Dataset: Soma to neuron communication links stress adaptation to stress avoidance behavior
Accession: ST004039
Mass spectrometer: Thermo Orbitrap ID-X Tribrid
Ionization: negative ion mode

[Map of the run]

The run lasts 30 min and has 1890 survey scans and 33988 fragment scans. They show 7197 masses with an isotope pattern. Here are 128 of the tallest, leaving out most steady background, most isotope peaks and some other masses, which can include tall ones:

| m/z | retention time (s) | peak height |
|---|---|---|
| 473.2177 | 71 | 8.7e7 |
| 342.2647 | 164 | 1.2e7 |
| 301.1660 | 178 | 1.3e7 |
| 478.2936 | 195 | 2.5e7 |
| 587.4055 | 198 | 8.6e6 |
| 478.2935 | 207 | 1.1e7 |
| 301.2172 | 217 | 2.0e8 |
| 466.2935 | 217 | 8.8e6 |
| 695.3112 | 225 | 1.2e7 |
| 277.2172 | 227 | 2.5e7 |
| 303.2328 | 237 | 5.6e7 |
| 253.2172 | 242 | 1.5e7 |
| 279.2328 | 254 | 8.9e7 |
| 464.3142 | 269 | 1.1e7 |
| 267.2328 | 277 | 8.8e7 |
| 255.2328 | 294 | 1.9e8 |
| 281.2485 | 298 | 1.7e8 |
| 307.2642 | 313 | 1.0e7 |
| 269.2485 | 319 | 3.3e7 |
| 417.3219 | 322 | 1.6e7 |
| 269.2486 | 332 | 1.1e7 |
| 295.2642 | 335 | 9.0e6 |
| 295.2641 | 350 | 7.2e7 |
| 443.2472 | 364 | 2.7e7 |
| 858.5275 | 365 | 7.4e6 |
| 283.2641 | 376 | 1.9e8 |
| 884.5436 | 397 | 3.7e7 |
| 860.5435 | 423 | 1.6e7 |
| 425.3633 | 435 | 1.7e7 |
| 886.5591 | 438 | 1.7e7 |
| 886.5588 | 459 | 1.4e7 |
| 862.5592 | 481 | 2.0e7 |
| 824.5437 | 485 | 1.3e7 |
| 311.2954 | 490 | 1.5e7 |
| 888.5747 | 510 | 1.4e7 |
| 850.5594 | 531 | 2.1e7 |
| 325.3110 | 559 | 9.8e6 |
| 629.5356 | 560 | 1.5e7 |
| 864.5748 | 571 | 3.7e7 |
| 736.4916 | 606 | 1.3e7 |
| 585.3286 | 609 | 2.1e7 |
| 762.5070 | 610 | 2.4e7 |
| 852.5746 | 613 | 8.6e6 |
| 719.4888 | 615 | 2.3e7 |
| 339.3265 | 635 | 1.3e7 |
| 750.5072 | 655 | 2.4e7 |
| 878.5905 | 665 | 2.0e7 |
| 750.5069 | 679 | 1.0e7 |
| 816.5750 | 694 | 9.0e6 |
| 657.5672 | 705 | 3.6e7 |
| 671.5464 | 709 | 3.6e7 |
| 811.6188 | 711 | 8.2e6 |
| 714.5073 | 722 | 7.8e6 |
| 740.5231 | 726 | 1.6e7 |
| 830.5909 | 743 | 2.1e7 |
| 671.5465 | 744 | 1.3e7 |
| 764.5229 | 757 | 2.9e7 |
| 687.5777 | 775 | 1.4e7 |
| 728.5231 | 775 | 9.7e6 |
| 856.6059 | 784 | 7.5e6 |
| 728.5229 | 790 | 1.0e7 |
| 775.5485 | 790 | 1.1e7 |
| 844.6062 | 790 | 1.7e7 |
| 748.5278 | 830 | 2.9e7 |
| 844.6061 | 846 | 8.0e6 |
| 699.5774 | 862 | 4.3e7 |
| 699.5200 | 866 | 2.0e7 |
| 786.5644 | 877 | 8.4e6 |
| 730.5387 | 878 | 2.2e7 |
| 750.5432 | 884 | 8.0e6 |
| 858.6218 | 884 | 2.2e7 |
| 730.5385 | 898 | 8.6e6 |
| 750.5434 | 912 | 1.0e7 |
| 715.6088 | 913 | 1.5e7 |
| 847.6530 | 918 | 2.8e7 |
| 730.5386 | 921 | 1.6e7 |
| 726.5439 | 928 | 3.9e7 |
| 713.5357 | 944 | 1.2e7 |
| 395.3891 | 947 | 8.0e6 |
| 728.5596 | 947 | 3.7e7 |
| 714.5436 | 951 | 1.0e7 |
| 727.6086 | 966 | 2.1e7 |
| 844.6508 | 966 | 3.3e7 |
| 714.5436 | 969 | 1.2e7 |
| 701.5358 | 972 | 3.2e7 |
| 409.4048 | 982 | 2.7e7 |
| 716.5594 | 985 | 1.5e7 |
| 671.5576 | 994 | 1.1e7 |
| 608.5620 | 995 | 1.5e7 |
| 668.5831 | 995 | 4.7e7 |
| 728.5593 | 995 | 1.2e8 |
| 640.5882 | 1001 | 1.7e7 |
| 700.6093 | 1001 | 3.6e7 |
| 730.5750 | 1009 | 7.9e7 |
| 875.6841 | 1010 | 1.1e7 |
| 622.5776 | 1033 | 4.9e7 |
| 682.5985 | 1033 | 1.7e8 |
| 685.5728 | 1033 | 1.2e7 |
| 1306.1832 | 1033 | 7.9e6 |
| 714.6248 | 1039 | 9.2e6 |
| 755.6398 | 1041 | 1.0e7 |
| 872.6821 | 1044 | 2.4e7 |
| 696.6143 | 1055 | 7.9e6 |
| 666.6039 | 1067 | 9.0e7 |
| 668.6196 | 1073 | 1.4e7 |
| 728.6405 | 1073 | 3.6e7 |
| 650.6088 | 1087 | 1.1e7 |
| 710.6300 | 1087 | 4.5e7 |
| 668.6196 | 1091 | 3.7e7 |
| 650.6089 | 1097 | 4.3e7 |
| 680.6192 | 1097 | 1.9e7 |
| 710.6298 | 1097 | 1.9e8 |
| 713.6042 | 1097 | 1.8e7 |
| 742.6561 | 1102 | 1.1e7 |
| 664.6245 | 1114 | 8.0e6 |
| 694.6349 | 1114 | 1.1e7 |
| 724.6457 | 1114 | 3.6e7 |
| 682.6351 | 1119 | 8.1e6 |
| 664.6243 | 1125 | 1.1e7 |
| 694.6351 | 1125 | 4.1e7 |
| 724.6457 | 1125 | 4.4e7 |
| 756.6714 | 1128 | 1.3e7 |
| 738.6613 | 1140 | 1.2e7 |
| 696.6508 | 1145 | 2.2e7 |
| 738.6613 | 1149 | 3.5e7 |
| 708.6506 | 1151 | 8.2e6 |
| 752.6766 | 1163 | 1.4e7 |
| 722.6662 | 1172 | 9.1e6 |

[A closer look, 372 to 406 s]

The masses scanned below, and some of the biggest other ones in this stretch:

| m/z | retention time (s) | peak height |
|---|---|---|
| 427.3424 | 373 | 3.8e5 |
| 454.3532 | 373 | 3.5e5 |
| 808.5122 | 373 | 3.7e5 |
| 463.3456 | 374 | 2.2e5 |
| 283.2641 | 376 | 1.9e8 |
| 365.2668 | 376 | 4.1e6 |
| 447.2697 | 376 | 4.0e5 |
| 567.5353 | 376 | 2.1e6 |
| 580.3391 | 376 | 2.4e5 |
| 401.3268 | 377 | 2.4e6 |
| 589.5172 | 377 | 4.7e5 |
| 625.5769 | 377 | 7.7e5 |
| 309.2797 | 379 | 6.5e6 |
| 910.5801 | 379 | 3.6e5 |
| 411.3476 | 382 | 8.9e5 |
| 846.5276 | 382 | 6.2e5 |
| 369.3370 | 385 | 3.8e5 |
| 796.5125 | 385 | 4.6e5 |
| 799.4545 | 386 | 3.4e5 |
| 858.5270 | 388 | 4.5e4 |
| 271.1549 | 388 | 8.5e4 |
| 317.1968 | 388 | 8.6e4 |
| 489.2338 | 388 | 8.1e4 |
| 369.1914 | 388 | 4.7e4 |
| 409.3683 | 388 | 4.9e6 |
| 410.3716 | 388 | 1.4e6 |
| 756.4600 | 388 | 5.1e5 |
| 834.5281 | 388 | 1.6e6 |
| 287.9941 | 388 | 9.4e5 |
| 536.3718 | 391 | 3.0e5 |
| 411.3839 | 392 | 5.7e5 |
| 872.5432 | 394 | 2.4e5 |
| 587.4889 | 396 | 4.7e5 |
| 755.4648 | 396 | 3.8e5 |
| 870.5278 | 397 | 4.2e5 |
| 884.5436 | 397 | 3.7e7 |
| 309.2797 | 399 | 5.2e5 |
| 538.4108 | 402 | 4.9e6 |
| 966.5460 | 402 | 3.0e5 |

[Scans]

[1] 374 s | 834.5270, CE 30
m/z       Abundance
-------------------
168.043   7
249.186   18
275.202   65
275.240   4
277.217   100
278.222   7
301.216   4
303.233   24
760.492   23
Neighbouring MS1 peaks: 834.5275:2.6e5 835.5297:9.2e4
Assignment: Fragments are those of a phosphatidylcholine. Mass fits PC 18:3_18:4, C44H74NO8P, as [M+CH3COO]-.
Assigned peaks: 760.492: C43H71NO8P- (loss of C3H6O2); 303.233: C20H31O2-; 277.217: C18H29O2-; 275.202: C18H27O2-; 249.186: C16H25O2-; 168.043: C4H11NO4P-

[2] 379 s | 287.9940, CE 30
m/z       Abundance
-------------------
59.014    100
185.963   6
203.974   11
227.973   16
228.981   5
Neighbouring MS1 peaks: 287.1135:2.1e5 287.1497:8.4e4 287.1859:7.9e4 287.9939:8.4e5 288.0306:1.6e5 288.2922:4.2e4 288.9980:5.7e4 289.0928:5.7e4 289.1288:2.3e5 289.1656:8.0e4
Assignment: Mass differences fit C2H4O2 to 227.973. Formula candidates: C8H8N3O5P2- 0.66; C6H11NO8PS- 0.16. If right, neutral C8H9N3O5P2, [M-H]-. Under C8H8N3O5P2-: assigned product ions: 227.973 C6H4N3O3P2-, 203.974 C4H4N3O3P2-, 59.014 C2H3O2-.

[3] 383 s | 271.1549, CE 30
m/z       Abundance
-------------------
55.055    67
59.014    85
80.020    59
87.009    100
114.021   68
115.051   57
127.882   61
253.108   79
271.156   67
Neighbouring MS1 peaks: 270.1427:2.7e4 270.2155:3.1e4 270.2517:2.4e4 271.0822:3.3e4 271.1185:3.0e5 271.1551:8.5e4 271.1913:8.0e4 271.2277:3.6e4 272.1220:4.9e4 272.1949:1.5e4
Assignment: Best ion formula, uncertain: C14H23O5-. This scan alone may not settle the call. The spectrum may be mixed.

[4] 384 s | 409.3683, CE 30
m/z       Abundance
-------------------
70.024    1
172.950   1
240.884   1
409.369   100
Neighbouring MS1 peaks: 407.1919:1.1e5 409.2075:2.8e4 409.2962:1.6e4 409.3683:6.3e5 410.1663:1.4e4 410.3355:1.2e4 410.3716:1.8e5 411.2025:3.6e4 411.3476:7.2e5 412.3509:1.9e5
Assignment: Best ion formula, uncertain: C26H49O3-. This scan alone may not settle the call.

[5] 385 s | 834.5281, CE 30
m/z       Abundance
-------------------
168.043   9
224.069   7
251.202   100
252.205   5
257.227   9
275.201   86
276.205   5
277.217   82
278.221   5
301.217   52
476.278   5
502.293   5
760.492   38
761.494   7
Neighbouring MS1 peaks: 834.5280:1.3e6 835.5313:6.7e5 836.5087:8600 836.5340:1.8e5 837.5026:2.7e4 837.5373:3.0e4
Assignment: [M+CH3COO]- of PC 36:7, C44H74NO8P (rule-based lipid annotation).
Assigned peaks: 760.492: C43H71NO8P- (loss of C3H6O2); 502.293: C25H45NO7P-; 476.278: C23H43NO7P-; 301.217: C20H29O2-; 277.217: C18H29O2-; 275.201: C18H27O2-; 257.227: C19H29-; 251.202: C16H27O2-; 224.069: C7H15NO5P-; 168.043: C4H11NO4P-

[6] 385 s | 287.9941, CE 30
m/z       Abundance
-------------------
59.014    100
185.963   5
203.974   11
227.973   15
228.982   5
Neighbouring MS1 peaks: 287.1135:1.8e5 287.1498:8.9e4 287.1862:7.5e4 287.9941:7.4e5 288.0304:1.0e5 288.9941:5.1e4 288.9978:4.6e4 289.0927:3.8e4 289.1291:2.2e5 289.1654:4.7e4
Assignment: Mass differences fit C2H4O2 to 227.973. Formula candidates: C8H8N3O5P2- 0.66; C6H11NO8PS- 0.19. If right, neutral C8H9N3O5P2, [M-H]-. Under C8H8N3O5P2-: fragments: 227.973 C6H4N3O3P2-, 203.974 C4H4N3O3P2-, 59.014 C2H3O2-.

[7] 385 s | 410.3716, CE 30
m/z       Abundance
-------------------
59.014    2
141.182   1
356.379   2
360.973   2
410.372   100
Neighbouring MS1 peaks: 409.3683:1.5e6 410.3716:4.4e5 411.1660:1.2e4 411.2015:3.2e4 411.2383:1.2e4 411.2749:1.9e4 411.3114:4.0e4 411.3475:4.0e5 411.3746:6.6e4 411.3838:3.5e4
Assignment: Best ion formula, uncertain: C26H49O3-. The selected precursor is its M+1 isotope peak.

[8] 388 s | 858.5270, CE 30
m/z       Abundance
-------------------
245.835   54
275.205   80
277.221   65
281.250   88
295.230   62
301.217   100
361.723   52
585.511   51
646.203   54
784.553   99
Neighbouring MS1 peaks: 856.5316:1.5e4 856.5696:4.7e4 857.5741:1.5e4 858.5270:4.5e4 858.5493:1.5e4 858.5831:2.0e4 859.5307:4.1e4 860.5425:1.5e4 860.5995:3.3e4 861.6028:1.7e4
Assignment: Best ion formula, uncertain: C48H77NO10P-. This scan alone may not settle the call.

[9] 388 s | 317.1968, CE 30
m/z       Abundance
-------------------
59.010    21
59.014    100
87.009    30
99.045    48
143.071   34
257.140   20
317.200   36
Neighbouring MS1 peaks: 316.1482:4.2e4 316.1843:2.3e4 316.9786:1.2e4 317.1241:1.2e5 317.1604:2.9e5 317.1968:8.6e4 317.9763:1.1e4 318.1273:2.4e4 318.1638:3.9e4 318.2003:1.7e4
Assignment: The ion is C16H29O6-. This scan alone may not settle the call. The spectrum may be mixed.
Assigned peaks: 317.200: precursor; 257.140: C13H21O5- (loss of C3H8O); 143.071: C7H11O3-; 99.045: C5H7O2-; 87.009: C3H3O3-; 59.014: C2H3O2-

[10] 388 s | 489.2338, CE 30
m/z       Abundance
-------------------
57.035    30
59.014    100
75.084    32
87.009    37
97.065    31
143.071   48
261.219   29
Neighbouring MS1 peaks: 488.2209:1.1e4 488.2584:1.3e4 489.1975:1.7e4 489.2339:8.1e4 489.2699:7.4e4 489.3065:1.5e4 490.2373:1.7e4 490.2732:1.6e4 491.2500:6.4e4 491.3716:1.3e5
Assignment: Best ion formula, uncertain: C23H37O11-. This scan alone may not settle the call. The spectrum may be mixed.
Assigned peaks: 143.071: C7H11O3-; 97.065: C6H9O-; 87.009: C3H3O3-; 59.014: C2H3O2-; 57.035: C3H5O-

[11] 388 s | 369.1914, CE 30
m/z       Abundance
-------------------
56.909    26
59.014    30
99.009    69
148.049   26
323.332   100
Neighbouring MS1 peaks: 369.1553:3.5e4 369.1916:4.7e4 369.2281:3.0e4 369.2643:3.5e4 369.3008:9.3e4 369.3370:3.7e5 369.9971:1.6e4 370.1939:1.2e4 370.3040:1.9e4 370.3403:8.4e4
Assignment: The ion is C19H29O7-. This scan alone may not settle the call. The spectrum may be mixed.

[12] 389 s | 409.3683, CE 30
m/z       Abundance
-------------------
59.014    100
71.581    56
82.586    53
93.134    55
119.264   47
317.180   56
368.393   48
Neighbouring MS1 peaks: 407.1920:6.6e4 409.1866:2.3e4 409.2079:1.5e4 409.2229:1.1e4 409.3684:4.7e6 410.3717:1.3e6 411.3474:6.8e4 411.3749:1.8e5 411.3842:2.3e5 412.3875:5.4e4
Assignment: Best ion formula, uncertain: C26H49O3-. Much of the strong signal is not assigned to this ion.

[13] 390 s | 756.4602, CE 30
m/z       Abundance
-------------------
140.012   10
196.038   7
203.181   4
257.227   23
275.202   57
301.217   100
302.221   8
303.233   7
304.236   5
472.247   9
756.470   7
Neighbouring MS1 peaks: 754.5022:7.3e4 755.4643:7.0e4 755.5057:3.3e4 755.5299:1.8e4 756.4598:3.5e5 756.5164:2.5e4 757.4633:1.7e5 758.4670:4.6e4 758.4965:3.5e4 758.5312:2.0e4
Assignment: The fragments point to phosphatidylethanolamine: PE 18:4_20:5, C43H68NO8P, [M-H]-. Double-bond positions are not determined.
Assigned peaks: 756.470: precursor; 472.247: C23H39NO7P-; 303.233: C20H31O2-; 301.217: C20H29O2-; 275.202: C18H27O2-; 257.227: C19H29-; 203.181: C15H23-; 196.038: C5H11NO5P-; 140.012: C2H7NO4P-

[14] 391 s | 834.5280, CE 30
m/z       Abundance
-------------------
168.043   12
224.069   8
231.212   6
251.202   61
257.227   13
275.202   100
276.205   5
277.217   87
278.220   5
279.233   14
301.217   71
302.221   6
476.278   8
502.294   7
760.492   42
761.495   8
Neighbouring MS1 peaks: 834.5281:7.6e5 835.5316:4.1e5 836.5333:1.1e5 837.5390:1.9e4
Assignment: Fragments are those of a phosphatidylcholine. Mass fits PC 36:7, C44H74NO8P, as [M+CH3COO]-. Only the total of carbons and double bonds is known.
Assigned peaks: 760.492: C43H71NO8P- (loss of C3H6O2); 502.294: C25H45NO7P-; 476.278: C23H43NO7P-; 301.217: C20H29O2-; 279.233: C18H31O2-; 277.217: C18H29O2-; 275.202: C18H27O2-; 257.227: C19H29-; 251.202: C16H27O2-; 231.212: C17H27-; 224.069: C7H15NO5P-; 168.043: C4H11NO4P-

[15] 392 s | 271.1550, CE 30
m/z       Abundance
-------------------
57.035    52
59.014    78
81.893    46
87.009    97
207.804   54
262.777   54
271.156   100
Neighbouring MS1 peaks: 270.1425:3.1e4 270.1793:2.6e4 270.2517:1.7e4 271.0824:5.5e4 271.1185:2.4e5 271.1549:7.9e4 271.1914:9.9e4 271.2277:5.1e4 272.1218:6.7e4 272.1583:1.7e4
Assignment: Best ion formula, uncertain: C14H23O5-. This scan alone may not settle the call. The spectrum may be mixed.
Assigned peaks: 271.156: precursor; 87.009: C3H3O3-; 59.014: C2H3O2-; 57.035: C3H5O-

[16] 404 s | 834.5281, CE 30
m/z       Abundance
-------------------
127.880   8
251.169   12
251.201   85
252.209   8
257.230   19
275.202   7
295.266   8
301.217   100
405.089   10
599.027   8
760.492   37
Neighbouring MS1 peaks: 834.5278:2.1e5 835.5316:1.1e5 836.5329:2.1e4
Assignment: Fragments are those of a phosphatidylcholine. Mass fits PC 16:2_20:5, C44H74NO8P, as [M+CH3COO]-.
Assigned peaks: 760.492: C43H71NO8P- (loss of C3H6O2); 405.089: C23H18O5P-; 301.217: C20H29O2-; 275.202: C18H27O2-; 251.201: C16H27O2-

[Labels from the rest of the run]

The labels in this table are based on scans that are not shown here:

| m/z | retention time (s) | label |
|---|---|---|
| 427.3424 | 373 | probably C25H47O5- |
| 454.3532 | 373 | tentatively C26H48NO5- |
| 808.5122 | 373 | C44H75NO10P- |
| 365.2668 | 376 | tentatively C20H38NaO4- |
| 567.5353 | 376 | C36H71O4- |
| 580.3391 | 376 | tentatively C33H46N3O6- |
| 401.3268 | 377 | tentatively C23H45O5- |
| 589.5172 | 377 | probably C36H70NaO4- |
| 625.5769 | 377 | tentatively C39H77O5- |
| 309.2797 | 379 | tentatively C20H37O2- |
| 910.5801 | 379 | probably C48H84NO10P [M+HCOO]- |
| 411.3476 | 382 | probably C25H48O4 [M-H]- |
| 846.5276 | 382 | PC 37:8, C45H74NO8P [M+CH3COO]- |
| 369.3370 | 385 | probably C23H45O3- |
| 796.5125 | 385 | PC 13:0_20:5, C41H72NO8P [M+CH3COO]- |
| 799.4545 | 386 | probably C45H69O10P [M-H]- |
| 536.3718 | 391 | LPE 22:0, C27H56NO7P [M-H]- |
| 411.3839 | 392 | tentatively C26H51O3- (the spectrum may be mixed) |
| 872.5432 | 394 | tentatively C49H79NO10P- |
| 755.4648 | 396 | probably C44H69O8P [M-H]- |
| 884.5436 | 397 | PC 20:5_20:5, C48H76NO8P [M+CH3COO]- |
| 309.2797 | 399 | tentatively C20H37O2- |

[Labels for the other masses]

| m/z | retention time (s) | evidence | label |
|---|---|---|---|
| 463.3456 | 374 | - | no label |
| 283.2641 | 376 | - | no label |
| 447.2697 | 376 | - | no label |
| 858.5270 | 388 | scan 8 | tentatively C48H77NO10P- |
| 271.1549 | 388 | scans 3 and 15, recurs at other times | tentatively C14H23O5- (the spectrum may be mixed) (perhaps background, or a peak's tail) |
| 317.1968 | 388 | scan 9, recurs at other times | probably C16H29O6- (the spectrum may be mixed) (perhaps background, or a peak's tail) |
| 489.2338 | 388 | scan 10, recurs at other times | tentatively C23H37O11- (the spectrum may be mixed) (perhaps background, or a peak's tail) |
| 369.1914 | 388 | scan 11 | probably C19H29O7- (the spectrum may be mixed) |
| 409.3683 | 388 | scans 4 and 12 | tentatively C26H49O3- |
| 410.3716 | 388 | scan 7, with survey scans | probably an isotope peak of 409.3683 |
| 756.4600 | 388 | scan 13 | PE 18:4_20:5, C43H68NO8P [M-H]- |
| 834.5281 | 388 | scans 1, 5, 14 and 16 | PC 18:3_18:4, C44H74NO8P [M+CH3COO]- |
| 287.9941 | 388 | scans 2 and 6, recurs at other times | no label (perhaps background, or a peak's tail) |
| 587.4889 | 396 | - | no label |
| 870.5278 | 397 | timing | probably [M+HCOO]- of the molecule that gives 884.5436 (PC 20:5_20:5) |
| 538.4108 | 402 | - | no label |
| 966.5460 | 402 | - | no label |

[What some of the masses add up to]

- At 397 s, 2 masses probably come from one molecule, PC 20:5_20:5 (C48H76NO8P): 884.5436 [M+CH3COO]- and 870.5278 [M+HCOO]-.